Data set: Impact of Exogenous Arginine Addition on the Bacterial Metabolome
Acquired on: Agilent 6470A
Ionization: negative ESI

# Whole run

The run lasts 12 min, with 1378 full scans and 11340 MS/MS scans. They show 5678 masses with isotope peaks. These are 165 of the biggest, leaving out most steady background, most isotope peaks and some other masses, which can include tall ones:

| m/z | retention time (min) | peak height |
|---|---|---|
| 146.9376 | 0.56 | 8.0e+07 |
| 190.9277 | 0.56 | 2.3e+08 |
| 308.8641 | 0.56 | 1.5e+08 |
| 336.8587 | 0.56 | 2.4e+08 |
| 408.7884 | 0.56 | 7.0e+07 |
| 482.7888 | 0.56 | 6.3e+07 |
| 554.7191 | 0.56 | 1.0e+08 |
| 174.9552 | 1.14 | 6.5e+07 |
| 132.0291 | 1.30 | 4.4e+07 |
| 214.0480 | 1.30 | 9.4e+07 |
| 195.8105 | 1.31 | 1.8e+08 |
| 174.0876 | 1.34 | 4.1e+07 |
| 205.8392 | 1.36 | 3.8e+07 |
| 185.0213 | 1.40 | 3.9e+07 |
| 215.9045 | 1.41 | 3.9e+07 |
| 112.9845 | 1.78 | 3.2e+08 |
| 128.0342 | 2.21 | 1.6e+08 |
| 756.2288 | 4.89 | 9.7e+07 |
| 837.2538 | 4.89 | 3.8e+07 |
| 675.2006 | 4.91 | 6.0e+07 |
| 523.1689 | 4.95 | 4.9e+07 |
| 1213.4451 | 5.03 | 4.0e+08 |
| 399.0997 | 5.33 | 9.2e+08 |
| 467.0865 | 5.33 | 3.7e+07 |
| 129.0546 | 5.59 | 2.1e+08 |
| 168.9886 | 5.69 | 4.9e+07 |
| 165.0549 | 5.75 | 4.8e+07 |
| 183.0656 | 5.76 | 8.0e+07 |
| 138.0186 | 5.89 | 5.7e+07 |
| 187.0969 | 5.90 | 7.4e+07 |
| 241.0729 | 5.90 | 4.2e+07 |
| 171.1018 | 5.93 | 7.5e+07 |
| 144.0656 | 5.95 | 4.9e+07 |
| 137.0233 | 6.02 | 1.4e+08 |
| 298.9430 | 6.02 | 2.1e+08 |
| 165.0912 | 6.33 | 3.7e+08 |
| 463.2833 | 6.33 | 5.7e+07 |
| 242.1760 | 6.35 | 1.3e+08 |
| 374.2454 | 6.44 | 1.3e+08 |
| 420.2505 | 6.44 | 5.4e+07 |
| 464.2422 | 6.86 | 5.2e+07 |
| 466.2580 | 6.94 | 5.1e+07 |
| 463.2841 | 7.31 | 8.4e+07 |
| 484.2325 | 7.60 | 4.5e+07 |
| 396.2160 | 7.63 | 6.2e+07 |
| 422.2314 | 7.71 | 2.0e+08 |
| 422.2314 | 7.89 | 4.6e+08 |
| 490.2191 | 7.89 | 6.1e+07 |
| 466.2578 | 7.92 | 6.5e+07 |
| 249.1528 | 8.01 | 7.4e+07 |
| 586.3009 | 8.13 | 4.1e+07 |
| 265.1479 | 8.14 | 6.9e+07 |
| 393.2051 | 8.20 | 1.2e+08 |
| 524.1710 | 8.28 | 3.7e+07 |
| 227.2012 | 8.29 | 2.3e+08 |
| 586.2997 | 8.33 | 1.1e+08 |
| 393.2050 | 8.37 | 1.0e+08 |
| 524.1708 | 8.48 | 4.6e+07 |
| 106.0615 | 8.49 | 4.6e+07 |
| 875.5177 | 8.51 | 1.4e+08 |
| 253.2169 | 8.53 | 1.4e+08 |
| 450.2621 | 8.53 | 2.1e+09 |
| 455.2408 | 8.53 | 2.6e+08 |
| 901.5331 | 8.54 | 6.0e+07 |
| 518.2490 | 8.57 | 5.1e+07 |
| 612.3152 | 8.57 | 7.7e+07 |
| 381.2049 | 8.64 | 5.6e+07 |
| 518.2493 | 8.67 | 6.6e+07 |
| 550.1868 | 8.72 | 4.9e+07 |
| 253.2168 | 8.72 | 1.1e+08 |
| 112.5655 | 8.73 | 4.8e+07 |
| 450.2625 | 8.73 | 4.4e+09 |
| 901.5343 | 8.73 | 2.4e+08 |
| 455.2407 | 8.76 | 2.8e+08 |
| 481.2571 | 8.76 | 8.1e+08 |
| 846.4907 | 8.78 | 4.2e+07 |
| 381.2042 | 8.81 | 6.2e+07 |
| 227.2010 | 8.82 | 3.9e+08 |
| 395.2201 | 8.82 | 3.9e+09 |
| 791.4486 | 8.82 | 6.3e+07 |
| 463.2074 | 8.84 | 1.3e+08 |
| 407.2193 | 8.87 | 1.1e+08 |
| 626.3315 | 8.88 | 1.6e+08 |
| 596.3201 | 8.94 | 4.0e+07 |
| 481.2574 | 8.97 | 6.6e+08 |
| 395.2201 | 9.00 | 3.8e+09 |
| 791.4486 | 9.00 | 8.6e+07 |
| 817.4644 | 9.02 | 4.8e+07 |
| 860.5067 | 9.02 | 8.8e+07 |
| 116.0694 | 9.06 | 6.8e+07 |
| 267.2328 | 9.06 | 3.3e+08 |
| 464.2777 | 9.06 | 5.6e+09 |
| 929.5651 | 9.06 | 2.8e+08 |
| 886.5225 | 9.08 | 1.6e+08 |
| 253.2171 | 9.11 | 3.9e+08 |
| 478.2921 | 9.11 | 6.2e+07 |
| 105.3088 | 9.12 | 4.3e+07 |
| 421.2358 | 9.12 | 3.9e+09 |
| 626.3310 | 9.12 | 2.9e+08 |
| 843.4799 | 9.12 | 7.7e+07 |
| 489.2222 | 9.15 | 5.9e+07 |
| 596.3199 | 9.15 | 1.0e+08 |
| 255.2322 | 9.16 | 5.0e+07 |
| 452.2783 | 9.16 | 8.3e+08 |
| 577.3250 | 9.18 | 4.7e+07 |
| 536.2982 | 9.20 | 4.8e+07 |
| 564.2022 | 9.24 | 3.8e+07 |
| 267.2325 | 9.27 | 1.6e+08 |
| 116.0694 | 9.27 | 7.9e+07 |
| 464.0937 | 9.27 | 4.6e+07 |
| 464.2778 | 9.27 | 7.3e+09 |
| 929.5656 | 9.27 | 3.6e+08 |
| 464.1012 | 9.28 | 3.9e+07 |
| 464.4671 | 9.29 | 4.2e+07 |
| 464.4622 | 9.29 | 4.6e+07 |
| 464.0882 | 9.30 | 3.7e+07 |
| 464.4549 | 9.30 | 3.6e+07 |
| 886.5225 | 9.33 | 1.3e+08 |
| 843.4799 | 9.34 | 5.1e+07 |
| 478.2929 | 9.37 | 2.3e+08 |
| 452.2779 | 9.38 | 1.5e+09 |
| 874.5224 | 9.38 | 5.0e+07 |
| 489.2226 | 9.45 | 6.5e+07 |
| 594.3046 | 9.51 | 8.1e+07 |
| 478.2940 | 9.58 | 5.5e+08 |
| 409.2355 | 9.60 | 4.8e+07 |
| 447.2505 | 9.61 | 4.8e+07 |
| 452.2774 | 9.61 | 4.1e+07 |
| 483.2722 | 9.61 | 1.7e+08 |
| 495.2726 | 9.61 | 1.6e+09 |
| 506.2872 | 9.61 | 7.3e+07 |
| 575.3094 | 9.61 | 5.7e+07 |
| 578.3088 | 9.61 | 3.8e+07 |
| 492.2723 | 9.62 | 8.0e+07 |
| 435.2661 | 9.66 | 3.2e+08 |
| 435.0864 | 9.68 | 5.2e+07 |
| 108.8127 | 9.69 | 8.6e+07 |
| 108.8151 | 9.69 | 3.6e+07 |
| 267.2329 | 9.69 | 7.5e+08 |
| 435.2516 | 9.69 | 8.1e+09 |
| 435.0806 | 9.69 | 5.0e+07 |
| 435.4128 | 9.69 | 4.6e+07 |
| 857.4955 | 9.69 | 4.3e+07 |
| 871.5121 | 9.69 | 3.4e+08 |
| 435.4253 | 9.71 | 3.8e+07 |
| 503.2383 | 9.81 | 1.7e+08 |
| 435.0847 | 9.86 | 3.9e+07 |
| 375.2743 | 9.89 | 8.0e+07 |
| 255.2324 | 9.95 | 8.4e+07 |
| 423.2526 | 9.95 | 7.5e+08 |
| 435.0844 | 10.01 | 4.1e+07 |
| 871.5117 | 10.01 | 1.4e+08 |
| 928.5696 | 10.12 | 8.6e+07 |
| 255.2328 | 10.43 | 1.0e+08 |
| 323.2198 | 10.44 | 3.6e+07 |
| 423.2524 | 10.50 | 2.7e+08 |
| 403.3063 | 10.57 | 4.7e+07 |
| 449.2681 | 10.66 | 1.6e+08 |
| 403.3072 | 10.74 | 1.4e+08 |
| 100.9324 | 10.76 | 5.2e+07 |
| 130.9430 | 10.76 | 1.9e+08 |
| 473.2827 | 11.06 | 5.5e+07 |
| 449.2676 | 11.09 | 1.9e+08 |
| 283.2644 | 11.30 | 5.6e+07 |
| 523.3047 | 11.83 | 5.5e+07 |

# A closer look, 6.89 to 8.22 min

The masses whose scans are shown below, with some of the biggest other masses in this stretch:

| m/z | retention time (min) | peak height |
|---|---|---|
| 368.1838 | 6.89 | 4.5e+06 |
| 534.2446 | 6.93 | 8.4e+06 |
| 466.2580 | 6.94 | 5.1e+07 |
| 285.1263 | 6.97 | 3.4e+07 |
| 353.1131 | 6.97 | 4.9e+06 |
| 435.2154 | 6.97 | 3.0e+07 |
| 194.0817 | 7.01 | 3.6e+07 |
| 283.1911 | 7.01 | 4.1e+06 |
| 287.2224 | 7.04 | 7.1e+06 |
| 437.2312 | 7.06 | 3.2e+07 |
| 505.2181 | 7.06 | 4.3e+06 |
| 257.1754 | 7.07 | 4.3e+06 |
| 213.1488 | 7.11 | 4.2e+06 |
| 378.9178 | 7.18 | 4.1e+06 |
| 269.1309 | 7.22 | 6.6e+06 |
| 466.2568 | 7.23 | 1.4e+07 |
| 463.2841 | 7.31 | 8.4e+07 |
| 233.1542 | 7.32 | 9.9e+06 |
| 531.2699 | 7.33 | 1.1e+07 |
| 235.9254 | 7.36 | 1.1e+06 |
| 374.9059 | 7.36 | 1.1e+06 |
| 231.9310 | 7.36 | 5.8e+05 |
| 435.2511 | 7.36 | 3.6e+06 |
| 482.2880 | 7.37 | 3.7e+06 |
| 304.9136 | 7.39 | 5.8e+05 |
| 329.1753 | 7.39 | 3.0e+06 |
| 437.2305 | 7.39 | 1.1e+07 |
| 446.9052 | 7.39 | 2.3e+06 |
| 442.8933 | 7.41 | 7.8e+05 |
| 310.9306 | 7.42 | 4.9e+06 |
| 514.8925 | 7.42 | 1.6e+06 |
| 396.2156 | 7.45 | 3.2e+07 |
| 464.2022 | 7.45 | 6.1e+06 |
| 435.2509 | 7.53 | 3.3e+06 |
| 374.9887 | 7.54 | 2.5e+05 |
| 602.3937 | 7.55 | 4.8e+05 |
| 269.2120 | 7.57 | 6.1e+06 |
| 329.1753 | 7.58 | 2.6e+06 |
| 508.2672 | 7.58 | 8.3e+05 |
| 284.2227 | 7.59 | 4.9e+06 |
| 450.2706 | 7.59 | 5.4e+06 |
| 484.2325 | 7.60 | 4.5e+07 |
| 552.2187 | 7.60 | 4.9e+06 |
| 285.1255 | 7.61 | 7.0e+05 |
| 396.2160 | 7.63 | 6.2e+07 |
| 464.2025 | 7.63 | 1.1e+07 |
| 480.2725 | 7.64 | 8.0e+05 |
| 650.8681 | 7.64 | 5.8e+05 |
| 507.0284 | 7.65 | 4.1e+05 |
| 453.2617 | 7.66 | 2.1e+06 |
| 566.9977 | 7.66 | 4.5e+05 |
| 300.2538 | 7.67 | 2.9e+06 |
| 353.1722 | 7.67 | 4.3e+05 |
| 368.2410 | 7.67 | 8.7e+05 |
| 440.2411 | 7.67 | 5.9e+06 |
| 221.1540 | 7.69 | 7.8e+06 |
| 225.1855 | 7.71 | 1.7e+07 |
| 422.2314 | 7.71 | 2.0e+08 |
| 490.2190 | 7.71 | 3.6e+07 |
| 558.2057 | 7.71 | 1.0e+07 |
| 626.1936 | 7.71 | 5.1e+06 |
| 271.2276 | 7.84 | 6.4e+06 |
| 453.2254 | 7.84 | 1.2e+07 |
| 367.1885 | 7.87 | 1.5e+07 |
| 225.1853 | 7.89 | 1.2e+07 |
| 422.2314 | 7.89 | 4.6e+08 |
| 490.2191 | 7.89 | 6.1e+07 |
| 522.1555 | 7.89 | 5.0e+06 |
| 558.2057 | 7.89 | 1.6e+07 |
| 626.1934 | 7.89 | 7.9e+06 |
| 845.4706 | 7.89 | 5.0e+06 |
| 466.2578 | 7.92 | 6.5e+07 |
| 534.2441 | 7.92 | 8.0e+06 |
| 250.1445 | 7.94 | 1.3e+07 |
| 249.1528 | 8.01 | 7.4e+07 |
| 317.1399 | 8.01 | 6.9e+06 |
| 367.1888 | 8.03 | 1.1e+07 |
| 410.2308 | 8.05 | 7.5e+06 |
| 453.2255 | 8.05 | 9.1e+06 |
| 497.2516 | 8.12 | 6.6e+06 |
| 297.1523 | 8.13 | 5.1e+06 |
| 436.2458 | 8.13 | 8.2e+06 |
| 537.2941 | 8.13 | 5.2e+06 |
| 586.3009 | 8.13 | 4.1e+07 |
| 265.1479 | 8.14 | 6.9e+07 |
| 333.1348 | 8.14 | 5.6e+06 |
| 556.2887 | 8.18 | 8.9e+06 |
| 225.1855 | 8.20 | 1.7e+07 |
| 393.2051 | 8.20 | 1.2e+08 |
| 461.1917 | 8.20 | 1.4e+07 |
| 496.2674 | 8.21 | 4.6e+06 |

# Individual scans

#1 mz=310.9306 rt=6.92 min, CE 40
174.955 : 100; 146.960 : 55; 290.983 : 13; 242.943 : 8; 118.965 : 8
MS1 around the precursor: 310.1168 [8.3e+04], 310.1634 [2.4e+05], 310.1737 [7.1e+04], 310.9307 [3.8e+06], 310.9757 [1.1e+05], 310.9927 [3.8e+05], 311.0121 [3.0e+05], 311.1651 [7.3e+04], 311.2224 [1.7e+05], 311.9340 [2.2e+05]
Reads as inorganic or metal-containing ion.

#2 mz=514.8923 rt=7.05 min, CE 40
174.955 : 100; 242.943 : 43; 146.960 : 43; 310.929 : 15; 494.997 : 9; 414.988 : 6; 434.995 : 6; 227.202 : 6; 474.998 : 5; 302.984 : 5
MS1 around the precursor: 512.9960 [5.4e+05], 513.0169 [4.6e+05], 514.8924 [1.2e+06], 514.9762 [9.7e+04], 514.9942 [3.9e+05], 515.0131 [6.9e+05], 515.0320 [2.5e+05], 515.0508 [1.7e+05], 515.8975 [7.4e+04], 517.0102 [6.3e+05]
Reads as inorganic or metal-containing ion. This scan alone may not settle the call. The spectrum may be mixed.

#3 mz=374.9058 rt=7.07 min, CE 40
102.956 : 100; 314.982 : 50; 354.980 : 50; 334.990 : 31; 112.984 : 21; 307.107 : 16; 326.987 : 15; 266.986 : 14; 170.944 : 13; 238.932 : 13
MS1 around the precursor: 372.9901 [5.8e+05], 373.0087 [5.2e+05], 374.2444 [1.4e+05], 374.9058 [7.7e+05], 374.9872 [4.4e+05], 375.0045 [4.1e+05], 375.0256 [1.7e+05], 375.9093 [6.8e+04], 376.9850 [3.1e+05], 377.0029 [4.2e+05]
Reads as inorganic or metal-containing ion. This scan alone may not settle the call. The spectrum may be mixed.

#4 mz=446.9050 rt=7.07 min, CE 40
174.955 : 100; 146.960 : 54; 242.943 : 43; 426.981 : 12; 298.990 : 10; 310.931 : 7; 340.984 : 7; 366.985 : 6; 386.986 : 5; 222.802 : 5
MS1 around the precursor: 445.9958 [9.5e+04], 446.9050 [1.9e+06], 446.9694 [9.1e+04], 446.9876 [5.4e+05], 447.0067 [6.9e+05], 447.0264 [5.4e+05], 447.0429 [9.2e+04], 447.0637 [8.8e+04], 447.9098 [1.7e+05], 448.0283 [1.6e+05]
Reads as inorganic or metal-containing ion. The spectrum may be mixed.

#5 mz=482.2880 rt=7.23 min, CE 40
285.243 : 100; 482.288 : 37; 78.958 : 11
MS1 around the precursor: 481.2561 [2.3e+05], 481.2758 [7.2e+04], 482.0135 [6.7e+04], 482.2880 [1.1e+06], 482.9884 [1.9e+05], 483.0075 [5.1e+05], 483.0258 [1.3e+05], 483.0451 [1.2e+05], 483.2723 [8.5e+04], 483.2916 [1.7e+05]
Tentatively the lipid LPE 17:0;O (C22H46NO8P, [M-H]-).
Peak assignments:
78.958 = O3P-
285.243 = C17H33O3-
482.288 = C22H45NO8P- (precursor)

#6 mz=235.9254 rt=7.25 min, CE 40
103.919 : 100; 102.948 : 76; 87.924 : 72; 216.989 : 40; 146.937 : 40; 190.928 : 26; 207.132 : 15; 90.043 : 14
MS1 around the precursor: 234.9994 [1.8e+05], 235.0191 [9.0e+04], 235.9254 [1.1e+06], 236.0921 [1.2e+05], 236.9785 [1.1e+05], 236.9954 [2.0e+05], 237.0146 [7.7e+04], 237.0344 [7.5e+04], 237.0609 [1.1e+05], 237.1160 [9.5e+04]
Reads as inorganic or metal-containing ion.

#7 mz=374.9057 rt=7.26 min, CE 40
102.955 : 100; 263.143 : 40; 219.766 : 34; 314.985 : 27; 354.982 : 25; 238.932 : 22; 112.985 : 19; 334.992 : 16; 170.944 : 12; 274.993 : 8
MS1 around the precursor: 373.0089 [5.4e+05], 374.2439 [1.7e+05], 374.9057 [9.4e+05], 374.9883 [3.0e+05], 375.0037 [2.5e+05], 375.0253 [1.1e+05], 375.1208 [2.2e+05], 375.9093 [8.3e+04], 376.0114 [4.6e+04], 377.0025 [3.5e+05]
Reads as inorganic or metal-containing ion. This scan alone may not settle the call. The spectrum may be mixed.

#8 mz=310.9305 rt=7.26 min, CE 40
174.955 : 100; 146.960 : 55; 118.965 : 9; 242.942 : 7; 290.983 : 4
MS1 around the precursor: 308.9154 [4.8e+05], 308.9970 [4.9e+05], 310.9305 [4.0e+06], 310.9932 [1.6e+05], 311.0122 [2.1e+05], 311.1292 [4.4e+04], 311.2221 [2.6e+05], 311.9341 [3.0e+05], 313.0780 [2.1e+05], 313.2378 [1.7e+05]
Reads as inorganic or metal-containing ion.

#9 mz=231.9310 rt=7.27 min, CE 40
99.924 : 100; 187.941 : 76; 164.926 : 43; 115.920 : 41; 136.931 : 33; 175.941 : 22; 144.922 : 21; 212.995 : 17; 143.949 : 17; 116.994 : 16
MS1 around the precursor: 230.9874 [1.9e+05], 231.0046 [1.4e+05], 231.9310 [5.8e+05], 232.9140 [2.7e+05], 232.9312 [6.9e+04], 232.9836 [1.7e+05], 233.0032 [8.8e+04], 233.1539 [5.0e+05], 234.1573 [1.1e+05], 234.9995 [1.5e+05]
Reads as inorganic or metal-containing ion.

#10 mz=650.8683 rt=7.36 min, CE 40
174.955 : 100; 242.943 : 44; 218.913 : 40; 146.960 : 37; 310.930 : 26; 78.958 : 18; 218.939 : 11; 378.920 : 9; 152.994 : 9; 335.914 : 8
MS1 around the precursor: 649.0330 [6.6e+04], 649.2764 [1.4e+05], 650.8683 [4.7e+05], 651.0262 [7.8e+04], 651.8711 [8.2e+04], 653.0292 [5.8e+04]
Reads as inorganic or metal-containing ion.

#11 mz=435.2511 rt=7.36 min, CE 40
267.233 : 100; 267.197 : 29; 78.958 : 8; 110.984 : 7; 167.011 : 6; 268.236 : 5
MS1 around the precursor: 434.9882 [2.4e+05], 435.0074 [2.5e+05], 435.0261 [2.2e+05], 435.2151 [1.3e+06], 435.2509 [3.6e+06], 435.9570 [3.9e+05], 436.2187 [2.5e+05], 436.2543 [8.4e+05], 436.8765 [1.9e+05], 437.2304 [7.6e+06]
Likely the lipid LPA 18:1 (C21H41O7P, [M-H]-). This scan alone may not settle the call.
Peak assignments:
78.958 = O3P-
110.984 = CH4O4P-
167.011 = C4H8O5P-
267.233 = C17H31O2-

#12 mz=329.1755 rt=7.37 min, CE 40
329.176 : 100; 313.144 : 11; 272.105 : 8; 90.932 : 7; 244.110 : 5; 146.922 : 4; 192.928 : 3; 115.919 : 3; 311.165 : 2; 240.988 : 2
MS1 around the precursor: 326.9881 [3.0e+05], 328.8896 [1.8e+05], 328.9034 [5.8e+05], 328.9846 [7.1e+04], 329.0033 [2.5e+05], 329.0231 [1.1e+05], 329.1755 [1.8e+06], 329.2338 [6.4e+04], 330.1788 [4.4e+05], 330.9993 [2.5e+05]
Likely formula C20H26O4 ([M-H]-, ion C20H25O4-).
Peak assignments:
244.110 = C15H16O3-•
272.105 = C16H16O4-•
311.165 = C20H23O3-
313.144 = C19H21O4-
329.176 = C20H25O4- (precursor)
Candidates for C20H26O4 [M-H]-, with the chance of each:
CC(C)(C)c1cc(O)c(-c2cc(O)c(C(C)(C)C)cc2O)cc1O: 0.15
CC(C)(C)c1ccc(-c2ccc(C(C)(C)C)c(O)c2O)c(O)c1O: 0.04
CC(C)(C)c1cc(O)c(O)c(-c2cc(C(C)(C)C)cc(O)c2O)c1: 0.03
not listed: 0.78

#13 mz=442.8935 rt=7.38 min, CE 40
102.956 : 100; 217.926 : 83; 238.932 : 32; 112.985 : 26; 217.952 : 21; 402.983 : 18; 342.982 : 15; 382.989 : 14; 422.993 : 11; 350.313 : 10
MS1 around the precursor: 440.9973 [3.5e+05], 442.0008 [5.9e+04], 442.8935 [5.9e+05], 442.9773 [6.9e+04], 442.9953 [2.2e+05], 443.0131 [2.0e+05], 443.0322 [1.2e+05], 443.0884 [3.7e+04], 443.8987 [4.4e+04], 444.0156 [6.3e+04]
Reads as inorganic or metal-containing ion. The spectrum may be mixed.

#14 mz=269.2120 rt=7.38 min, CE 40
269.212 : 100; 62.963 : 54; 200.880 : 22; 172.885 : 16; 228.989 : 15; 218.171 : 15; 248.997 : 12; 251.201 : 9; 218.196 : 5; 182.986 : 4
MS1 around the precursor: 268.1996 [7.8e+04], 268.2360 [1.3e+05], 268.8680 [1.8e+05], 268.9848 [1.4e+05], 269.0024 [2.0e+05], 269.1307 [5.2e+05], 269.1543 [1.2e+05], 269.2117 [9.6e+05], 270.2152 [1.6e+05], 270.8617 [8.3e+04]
Ion formula C16H29O3-; adduct and structure open. This scan alone may not settle the call. The spectrum may be mixed.

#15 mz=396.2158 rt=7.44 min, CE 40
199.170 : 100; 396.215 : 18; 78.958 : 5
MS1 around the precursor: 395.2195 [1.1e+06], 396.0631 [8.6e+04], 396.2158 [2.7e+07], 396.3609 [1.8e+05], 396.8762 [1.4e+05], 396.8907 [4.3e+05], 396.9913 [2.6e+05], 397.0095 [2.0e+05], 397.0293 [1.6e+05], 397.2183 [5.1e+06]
lysophosphatidylethanolamine; LPE 12:0; C17H36NO7P; [M-H]-.
Peak assignments:
78.958 = O3P-
199.170 = C12H23O2-
396.215 = C17H35NO7P- (precursor)

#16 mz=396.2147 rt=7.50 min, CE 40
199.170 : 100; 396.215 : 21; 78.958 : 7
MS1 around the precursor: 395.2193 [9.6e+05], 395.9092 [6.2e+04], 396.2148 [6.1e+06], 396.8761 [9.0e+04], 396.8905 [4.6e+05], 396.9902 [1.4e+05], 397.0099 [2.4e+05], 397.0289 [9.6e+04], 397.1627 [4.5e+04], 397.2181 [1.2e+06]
Lipid: LPE 12:0 (C17H36NO7P, [M-H]-).
Peak assignments:
78.958 = O3P-
199.170 = C12H23O2-
396.215 = C17H35NO7P- (precursor)

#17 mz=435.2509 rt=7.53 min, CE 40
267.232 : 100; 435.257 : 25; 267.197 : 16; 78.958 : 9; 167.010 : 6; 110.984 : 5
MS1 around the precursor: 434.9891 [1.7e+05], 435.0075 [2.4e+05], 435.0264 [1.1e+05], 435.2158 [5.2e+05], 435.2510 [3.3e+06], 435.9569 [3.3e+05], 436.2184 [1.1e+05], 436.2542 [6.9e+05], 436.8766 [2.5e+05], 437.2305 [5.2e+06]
[M-H]- of LPA 18:1, C21H41O7P.
Peak assignments:
78.958 = O3P-
110.984 = CH4O4P-
167.010 = C4H8O5P-
267.232 = C17H31O2-

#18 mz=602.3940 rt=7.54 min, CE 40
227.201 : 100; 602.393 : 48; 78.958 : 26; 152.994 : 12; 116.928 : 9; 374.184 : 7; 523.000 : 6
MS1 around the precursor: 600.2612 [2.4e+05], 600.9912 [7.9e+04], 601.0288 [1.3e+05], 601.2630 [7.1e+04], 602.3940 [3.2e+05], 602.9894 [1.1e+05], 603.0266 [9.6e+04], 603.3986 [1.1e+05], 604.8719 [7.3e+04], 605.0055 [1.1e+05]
Candidate ion formulas, none certain: C28H62NO8P2- 0.52. Assuming C28H62NO8P2-: assigned ions: 374.184 C14H34NO6P2-, 227.201 C14H27O2-, 152.994 C3H6O5P-, 78.958 O3P-. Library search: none.

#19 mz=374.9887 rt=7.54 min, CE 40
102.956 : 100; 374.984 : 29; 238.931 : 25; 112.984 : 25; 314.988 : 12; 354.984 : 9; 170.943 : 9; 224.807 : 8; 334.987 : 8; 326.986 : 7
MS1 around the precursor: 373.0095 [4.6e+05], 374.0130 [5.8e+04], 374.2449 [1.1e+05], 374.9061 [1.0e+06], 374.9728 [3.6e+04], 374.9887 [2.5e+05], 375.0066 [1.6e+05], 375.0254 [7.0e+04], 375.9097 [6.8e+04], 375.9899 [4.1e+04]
Reads as inorganic or metal-containing ion. The spectrum may be mixed.

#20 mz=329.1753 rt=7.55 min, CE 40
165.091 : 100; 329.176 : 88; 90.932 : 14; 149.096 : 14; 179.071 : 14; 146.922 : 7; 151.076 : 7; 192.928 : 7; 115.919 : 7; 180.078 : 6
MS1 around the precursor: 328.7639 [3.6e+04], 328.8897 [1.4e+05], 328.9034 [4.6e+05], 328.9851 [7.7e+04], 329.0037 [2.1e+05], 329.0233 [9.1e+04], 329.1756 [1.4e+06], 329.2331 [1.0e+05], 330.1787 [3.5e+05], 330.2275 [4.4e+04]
Likely formula C20H26O4 ([M-H]-, ion C20H25O4-).
Peak assignments:
149.096 = C10H13O-
151.076 = C9H11O2-
165.091 = C10H13O2-
179.071 = C10H11O3-
329.176 = C20H25O4- (precursor)

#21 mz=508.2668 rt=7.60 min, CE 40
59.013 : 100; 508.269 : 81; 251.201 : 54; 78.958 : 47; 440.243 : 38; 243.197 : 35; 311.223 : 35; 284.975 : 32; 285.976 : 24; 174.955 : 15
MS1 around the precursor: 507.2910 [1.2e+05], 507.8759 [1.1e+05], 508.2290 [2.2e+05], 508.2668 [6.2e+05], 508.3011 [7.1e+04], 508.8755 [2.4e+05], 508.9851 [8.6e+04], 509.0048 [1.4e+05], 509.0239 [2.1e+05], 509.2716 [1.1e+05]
Likely formula C23H44NO9P ([M-H]-, ion C23H43NO9P-). This scan alone may not settle the call. The spectrum may be mixed.
Peak assignments:
59.013 = C2H3O2-
78.958 = O3P-
243.197 = C14H27O3-
251.201 = C16H27O2-
311.223 = C18H31O4-
508.269 = C23H43NO9P- (precursor)

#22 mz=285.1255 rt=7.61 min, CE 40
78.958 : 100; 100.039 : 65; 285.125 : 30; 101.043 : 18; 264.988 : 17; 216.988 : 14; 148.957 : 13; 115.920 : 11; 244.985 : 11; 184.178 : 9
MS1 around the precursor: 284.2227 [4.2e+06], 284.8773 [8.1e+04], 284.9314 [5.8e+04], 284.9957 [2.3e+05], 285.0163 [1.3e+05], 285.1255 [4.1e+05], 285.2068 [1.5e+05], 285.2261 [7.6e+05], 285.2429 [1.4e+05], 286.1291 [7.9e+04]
Best ion formula, uncertain: C14H22O4P-. The spectrum may be mixed.

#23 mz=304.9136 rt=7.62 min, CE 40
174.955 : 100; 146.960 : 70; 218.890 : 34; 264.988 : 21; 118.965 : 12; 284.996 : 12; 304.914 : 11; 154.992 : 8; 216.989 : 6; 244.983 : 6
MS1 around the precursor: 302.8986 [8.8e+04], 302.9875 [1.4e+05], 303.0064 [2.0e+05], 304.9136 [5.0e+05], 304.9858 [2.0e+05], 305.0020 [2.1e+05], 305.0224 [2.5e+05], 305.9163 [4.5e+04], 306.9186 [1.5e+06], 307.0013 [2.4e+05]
Reads as inorganic or metal-containing ion. The spectrum may be mixed.

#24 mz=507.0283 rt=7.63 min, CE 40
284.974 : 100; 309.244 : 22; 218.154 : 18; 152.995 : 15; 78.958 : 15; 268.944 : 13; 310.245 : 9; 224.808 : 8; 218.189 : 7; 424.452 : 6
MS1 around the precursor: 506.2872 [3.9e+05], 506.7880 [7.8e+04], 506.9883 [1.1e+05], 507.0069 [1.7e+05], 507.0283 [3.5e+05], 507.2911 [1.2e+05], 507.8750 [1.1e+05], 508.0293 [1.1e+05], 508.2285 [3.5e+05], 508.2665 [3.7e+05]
Reads as inorganic or metal-containing ion. The spectrum may be mixed.

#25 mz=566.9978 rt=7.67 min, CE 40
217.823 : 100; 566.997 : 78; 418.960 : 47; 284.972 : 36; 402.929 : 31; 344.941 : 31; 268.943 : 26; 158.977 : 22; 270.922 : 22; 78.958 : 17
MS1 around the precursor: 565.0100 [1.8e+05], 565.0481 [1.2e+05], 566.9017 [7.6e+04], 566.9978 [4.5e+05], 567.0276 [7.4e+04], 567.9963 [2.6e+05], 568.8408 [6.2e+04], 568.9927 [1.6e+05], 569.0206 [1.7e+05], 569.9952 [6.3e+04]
Reads as inorganic or metal-containing ion.

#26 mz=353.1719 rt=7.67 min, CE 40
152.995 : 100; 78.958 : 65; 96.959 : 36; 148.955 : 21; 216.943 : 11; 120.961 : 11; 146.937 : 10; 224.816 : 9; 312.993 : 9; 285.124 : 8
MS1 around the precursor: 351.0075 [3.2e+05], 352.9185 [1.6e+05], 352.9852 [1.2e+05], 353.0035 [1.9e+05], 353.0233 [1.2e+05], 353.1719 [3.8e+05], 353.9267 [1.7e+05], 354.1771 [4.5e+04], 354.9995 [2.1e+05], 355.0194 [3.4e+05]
Tentatively the lipid LPA 12:0 (C15H31O7P, [M-H]-). The spectrum may be mixed.
Peak assignments:
78.958 = O3P-
152.995 = C3H6O5P-
285.124 = C14H22O4P-

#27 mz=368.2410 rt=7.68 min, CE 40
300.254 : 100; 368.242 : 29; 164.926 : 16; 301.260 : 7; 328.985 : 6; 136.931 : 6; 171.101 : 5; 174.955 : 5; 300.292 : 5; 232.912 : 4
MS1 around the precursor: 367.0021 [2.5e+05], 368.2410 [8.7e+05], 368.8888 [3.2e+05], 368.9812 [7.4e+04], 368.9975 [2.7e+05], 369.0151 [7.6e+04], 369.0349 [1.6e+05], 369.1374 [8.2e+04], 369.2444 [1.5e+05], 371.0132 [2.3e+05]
Best ion formula, uncertain: C18H35NNaO5-. This ion alone may not settle the call.
Peak assignments:
171.101 = C9H15O3-
300.254 = C17H34NO3-
368.242 = C18H35NNaO5- (precursor)

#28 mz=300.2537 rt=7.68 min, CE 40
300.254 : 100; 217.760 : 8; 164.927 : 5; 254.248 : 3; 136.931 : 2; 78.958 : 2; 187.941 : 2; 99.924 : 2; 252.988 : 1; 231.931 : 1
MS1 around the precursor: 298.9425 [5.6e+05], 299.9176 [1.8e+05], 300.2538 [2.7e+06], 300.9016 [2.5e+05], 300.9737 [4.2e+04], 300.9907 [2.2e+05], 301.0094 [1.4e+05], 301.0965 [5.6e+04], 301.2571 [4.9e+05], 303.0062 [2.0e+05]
Best ion formula, uncertain: C17H34NO3-.

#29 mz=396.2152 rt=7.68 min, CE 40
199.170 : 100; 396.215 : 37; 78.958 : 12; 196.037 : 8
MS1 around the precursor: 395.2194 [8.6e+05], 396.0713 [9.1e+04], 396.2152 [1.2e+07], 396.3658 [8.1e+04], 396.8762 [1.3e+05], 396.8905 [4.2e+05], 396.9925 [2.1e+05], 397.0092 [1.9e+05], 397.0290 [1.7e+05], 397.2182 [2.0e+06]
[M-H]- of LPE 12:0, C17H36NO7P (rule-based lipid annotation). The spectrum gives chain length, not branching or attachment site.
Peak assignments:
78.958 = O3P-
196.037 = C5H11NO5P-
199.170 = C12H23O2-
396.215 = C17H35NO7P- (precursor)

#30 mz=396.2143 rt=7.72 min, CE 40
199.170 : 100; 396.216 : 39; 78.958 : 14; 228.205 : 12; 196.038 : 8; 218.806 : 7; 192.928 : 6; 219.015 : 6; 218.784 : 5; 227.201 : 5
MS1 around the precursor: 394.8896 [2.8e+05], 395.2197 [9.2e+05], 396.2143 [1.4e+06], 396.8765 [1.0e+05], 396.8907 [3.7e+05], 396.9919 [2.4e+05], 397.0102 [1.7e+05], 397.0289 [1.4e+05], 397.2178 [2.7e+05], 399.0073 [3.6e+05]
LPE 12:0, C17H36NO7P, [M-H]-; lysophosphatidylethanolamine by its class-specific fragments.
Peak assignments:
78.958 = O3P-
196.038 = C5H11NO5P-
199.170 = C12H23O2-
396.216 = C17H35NO7P- (precursor)

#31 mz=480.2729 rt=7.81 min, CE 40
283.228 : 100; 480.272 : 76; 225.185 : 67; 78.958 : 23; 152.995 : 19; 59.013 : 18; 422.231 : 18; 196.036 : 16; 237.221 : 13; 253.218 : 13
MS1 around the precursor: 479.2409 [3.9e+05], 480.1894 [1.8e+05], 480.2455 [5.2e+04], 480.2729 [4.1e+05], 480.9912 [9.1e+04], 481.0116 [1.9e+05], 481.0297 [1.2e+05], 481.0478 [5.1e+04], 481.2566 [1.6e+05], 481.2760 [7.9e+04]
Ion formula C22H43NO8P-; adduct and structure open.
Peak assignments:
59.013 = C2H3O2-
78.958 = O3P-
152.995 = C3H6O5P-
196.036 = C5H11NO5P-
225.185 = C14H25O2-
237.221 = C16H29O-
283.228 = C17H31O3-
422.231 = C19H37NO7P-
480.272 = C22H43NO8P- (precursor)
Candidates for C22H44NO8P [M-H]-, with the chance of each:
NCCOP(=O)(O)OCC(O)COC(=O)CCCCCCCC1CC1CCCCCCO (in silico): 0.08
CCCCCCC1CC1CC(O)CCCCCC(=O)OCC(O)COP(=O)(O)OCCN (in silico): 0.03
not listed: 0.89

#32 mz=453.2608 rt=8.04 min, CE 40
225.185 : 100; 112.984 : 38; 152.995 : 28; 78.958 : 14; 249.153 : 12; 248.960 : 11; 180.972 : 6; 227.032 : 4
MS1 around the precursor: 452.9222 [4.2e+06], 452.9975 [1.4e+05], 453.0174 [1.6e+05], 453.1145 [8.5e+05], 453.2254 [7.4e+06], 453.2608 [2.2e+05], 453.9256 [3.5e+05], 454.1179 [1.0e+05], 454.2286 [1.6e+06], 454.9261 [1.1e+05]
Best ion formula, uncertain: C21H42O8P-. This ion alone may not settle the call. The spectrum may be mixed.
Peak assignments:
78.958 = O3P-
152.995 = C3H6O5P-
225.185 = C14H25O2-
227.032 = C6H12O7P-

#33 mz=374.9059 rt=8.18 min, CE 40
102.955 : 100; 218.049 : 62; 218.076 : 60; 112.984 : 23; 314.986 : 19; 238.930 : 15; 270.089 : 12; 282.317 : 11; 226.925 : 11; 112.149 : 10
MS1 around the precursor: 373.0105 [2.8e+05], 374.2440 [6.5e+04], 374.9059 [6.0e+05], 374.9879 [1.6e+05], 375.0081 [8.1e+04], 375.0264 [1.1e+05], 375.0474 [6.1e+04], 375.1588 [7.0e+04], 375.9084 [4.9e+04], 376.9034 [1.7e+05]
Reads as salt cluster ion (C5H5O10ClNa5-). This scan alone may not settle the call.

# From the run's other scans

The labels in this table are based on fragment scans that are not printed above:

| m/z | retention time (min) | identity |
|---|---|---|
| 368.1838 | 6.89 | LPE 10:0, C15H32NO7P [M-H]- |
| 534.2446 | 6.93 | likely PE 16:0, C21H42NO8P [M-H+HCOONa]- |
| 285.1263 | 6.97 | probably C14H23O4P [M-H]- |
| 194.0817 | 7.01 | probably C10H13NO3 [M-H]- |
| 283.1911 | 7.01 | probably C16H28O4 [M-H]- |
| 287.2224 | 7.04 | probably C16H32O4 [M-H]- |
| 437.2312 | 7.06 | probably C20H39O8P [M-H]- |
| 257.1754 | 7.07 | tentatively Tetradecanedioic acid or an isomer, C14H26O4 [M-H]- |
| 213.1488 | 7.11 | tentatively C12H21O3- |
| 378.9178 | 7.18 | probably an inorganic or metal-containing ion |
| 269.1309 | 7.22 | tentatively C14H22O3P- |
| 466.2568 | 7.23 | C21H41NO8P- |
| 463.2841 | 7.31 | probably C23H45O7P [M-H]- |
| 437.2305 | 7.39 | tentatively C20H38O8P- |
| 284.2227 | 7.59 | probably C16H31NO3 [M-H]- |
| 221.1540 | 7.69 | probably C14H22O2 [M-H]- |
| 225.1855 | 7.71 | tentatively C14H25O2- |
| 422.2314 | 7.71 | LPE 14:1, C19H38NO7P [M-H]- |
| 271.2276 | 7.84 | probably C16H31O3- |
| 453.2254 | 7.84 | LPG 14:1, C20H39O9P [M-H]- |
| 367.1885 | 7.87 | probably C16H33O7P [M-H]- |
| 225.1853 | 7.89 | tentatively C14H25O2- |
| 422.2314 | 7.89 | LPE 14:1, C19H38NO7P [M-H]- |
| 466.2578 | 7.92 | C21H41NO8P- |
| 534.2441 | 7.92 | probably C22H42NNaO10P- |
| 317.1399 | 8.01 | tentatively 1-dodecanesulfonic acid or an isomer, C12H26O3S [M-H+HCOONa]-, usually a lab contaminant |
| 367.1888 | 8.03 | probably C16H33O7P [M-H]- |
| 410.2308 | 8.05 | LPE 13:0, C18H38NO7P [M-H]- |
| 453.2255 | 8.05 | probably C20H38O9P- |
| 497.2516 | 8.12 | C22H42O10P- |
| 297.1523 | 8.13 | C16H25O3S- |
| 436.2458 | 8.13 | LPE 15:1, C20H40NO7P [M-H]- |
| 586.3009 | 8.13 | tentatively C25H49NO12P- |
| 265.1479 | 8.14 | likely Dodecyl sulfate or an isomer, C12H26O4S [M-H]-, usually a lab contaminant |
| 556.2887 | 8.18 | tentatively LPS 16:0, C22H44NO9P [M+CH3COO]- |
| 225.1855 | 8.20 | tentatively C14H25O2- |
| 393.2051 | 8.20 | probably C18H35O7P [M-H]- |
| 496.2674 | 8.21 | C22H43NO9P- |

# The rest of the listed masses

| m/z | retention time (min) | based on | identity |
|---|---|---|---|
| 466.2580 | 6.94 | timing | probably [M-H]- of the molecule that gives 534.2446 (likely PE 16:0) |
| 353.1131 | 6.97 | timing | probably [M-H+HCOONa]- of the molecule that gives 285.1263 (C14H23O4P) |
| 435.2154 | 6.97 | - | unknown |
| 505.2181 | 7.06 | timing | probably [M-H+HCOONa]- of the molecule that gives 437.2312 (C20H39O8P) |
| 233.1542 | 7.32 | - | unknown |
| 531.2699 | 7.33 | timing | probably [M-H+HCOONa]- of the molecule that gives 463.2841 (C23H45O7P) |
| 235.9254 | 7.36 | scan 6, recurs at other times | probably an inorganic or metal-containing ion (perhaps background, or a peak's tail) |
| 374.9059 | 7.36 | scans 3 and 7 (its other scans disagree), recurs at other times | probably an inorganic or metal-containing ion (perhaps background, or a peak's tail) |
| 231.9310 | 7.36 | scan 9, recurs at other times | probably an inorganic or metal-containing ion (perhaps background, or a peak's tail) |
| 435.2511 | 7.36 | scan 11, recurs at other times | likely LPA 18:1, C21H41O7P [M-H]- (perhaps background, or a peak's tail) |
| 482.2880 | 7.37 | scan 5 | tentatively LPE 17:0;O, C22H46NO8P [M-H]- |
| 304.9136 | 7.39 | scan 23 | probably an inorganic or metal-containing ion |
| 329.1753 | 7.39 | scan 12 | probably C20H26O4 [M-H]- |
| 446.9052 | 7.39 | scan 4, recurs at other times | probably an inorganic or metal-containing ion (perhaps background, or a peak's tail) |
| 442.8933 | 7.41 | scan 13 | probably an inorganic or metal-containing ion |
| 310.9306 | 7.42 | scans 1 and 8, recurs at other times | probably an inorganic or metal-containing ion (perhaps background, or a peak's tail) |
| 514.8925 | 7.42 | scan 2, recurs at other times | probably an inorganic or metal-containing ion (perhaps background, or a peak's tail) |
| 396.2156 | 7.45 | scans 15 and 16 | LPE 12:0, C17H36NO7P [M-H]- |
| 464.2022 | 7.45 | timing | probably [M-H+HCOONa]- of the molecule that gives 396.2156 (LPE 12:0) |
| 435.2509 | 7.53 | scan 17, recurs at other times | LPA 18:1, C21H41O7P [M-H]- (perhaps background, or a peak's tail) |
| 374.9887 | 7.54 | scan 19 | probably an inorganic or metal-containing ion |
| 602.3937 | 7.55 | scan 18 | unknown |
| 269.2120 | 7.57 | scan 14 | probably C16H29O3- (the spectrum may be mixed) |
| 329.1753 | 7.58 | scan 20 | probably C20H26O4 [M-H]- |
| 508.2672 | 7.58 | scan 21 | probably C23H44NO9P [M-H]- (the spectrum may be mixed) |
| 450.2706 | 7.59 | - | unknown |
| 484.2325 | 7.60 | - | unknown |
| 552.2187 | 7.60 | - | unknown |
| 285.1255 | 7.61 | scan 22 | tentatively C14H22O4P- (the spectrum may be mixed) |
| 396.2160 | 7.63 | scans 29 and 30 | LPE 12:0, C17H36NO7P [M-H]- |
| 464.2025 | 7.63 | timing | probably [M-H+HCOONa]- of the molecule that gives 396.2160 (LPE 12:0) |
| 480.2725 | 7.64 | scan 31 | C22H43NO8P- |
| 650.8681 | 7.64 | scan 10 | probably an inorganic or metal-containing ion |
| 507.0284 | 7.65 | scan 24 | probably an inorganic or metal-containing ion |
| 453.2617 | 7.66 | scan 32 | tentatively C21H42O8P- (the spectrum may be mixed) |
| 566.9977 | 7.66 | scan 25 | probably an inorganic or metal-containing ion |
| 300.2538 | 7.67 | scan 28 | tentatively C17H34NO3- |
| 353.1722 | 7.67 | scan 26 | tentatively LPA 12:0, C15H31O7P [M-H]- (the spectrum may be mixed) |
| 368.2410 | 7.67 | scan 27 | tentatively C18H35NNaO5- |
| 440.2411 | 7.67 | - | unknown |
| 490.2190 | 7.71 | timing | probably [M-H+HCOONa]- of the molecule that gives 422.2314 (LPE 14:1) |
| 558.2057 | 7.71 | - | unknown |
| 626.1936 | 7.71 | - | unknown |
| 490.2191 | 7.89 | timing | probably [M-H+HCOONa]- of the molecule that gives 422.2314 (LPE 14:1) |
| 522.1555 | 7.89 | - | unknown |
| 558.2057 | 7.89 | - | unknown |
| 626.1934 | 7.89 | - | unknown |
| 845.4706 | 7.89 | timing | probably [2M-H]- of the molecule that gives 422.2314 (LPE 14:1) |
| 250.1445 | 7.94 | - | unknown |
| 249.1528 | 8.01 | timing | probably [M-H]- of the molecule that gives 317.1399 (tentatively 1-dodecanesulfonic acid or an isomer), usually a lab contaminant |
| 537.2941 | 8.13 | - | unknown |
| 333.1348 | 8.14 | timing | probably [M-H+HCOONa]- of the molecule that gives 265.1479 (likely Dodecyl sulfate or an isomer), usually a lab contaminant |
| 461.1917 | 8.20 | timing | probably [M-H+HCOONa]- of the molecule that gives 393.2051 (C18H35O7P) |

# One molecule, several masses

- At 6.93 min, 2 masses probably come from one molecule, likely PE 16:0 (C21H42NO8P): 534.2446 [M-H+HCOONa]- and 466.2580 [M-H]-.
- At 6.97 min, 2 masses probably come from one molecule, C14H23O4P: 285.1263 [M-H]- and 353.1131 [M-H+HCOONa]-.
- At 7.06 min, 2 masses probably come from one molecule, C20H39O8P: 437.2312 [M-H]- and 505.2181 [M-H+HCOONa]-.
- At 7.31 min, 2 masses probably come from one molecule, C23H45O7P: 463.2841 [M-H]- and 531.2699 [M-H+HCOONa]-.
- At 7.45 min, 2 masses probably come from one molecule, LPE 12:0 (C17H36NO7P): 396.2156 [M-H]- and 464.2022 [M-H+HCOONa]-.
- At 7.63 min, 2 masses probably come from one molecule, LPE 12:0 (C17H36NO7P): 396.2160 [M-H]- and 464.2025 [M-H+HCOONa]-.
- At 7.71 min, 2 masses probably come from one molecule, LPE 14:1 (C19H38NO7P): 422.2314 [M-H]- and 490.2190 [M-H+HCOONa]-.
- At 7.89 min, 3 masses probably come from one molecule, LPE 14:1 (C19H38NO7P): 422.2314 [M-H]-, 490.2191 [M-H+HCOONa]- and 845.4706 [2M-H]-.
- At 8.01 min, 2 masses probably come from one molecule, tentatively 1-dodecanesulfonic acid or an isomer (C12H26O3S), usually a lab contaminant: 317.1399 [M-H+HCOONa]- and 249.1528 [M-H]-.
- At 8.14 min, 2 masses probably come from one molecule, likely Dodecyl sulfate or an isomer (C12H26O4S), usually a lab contaminant: 265.1479 [M-H]- and 333.1348 [M-H+HCOONa]-.
- At 8.20 min, 2 masses probably come from one molecule, C18H35O7P: 393.2051 [M-H]- and 461.1917 [M-H+HCOONa]-.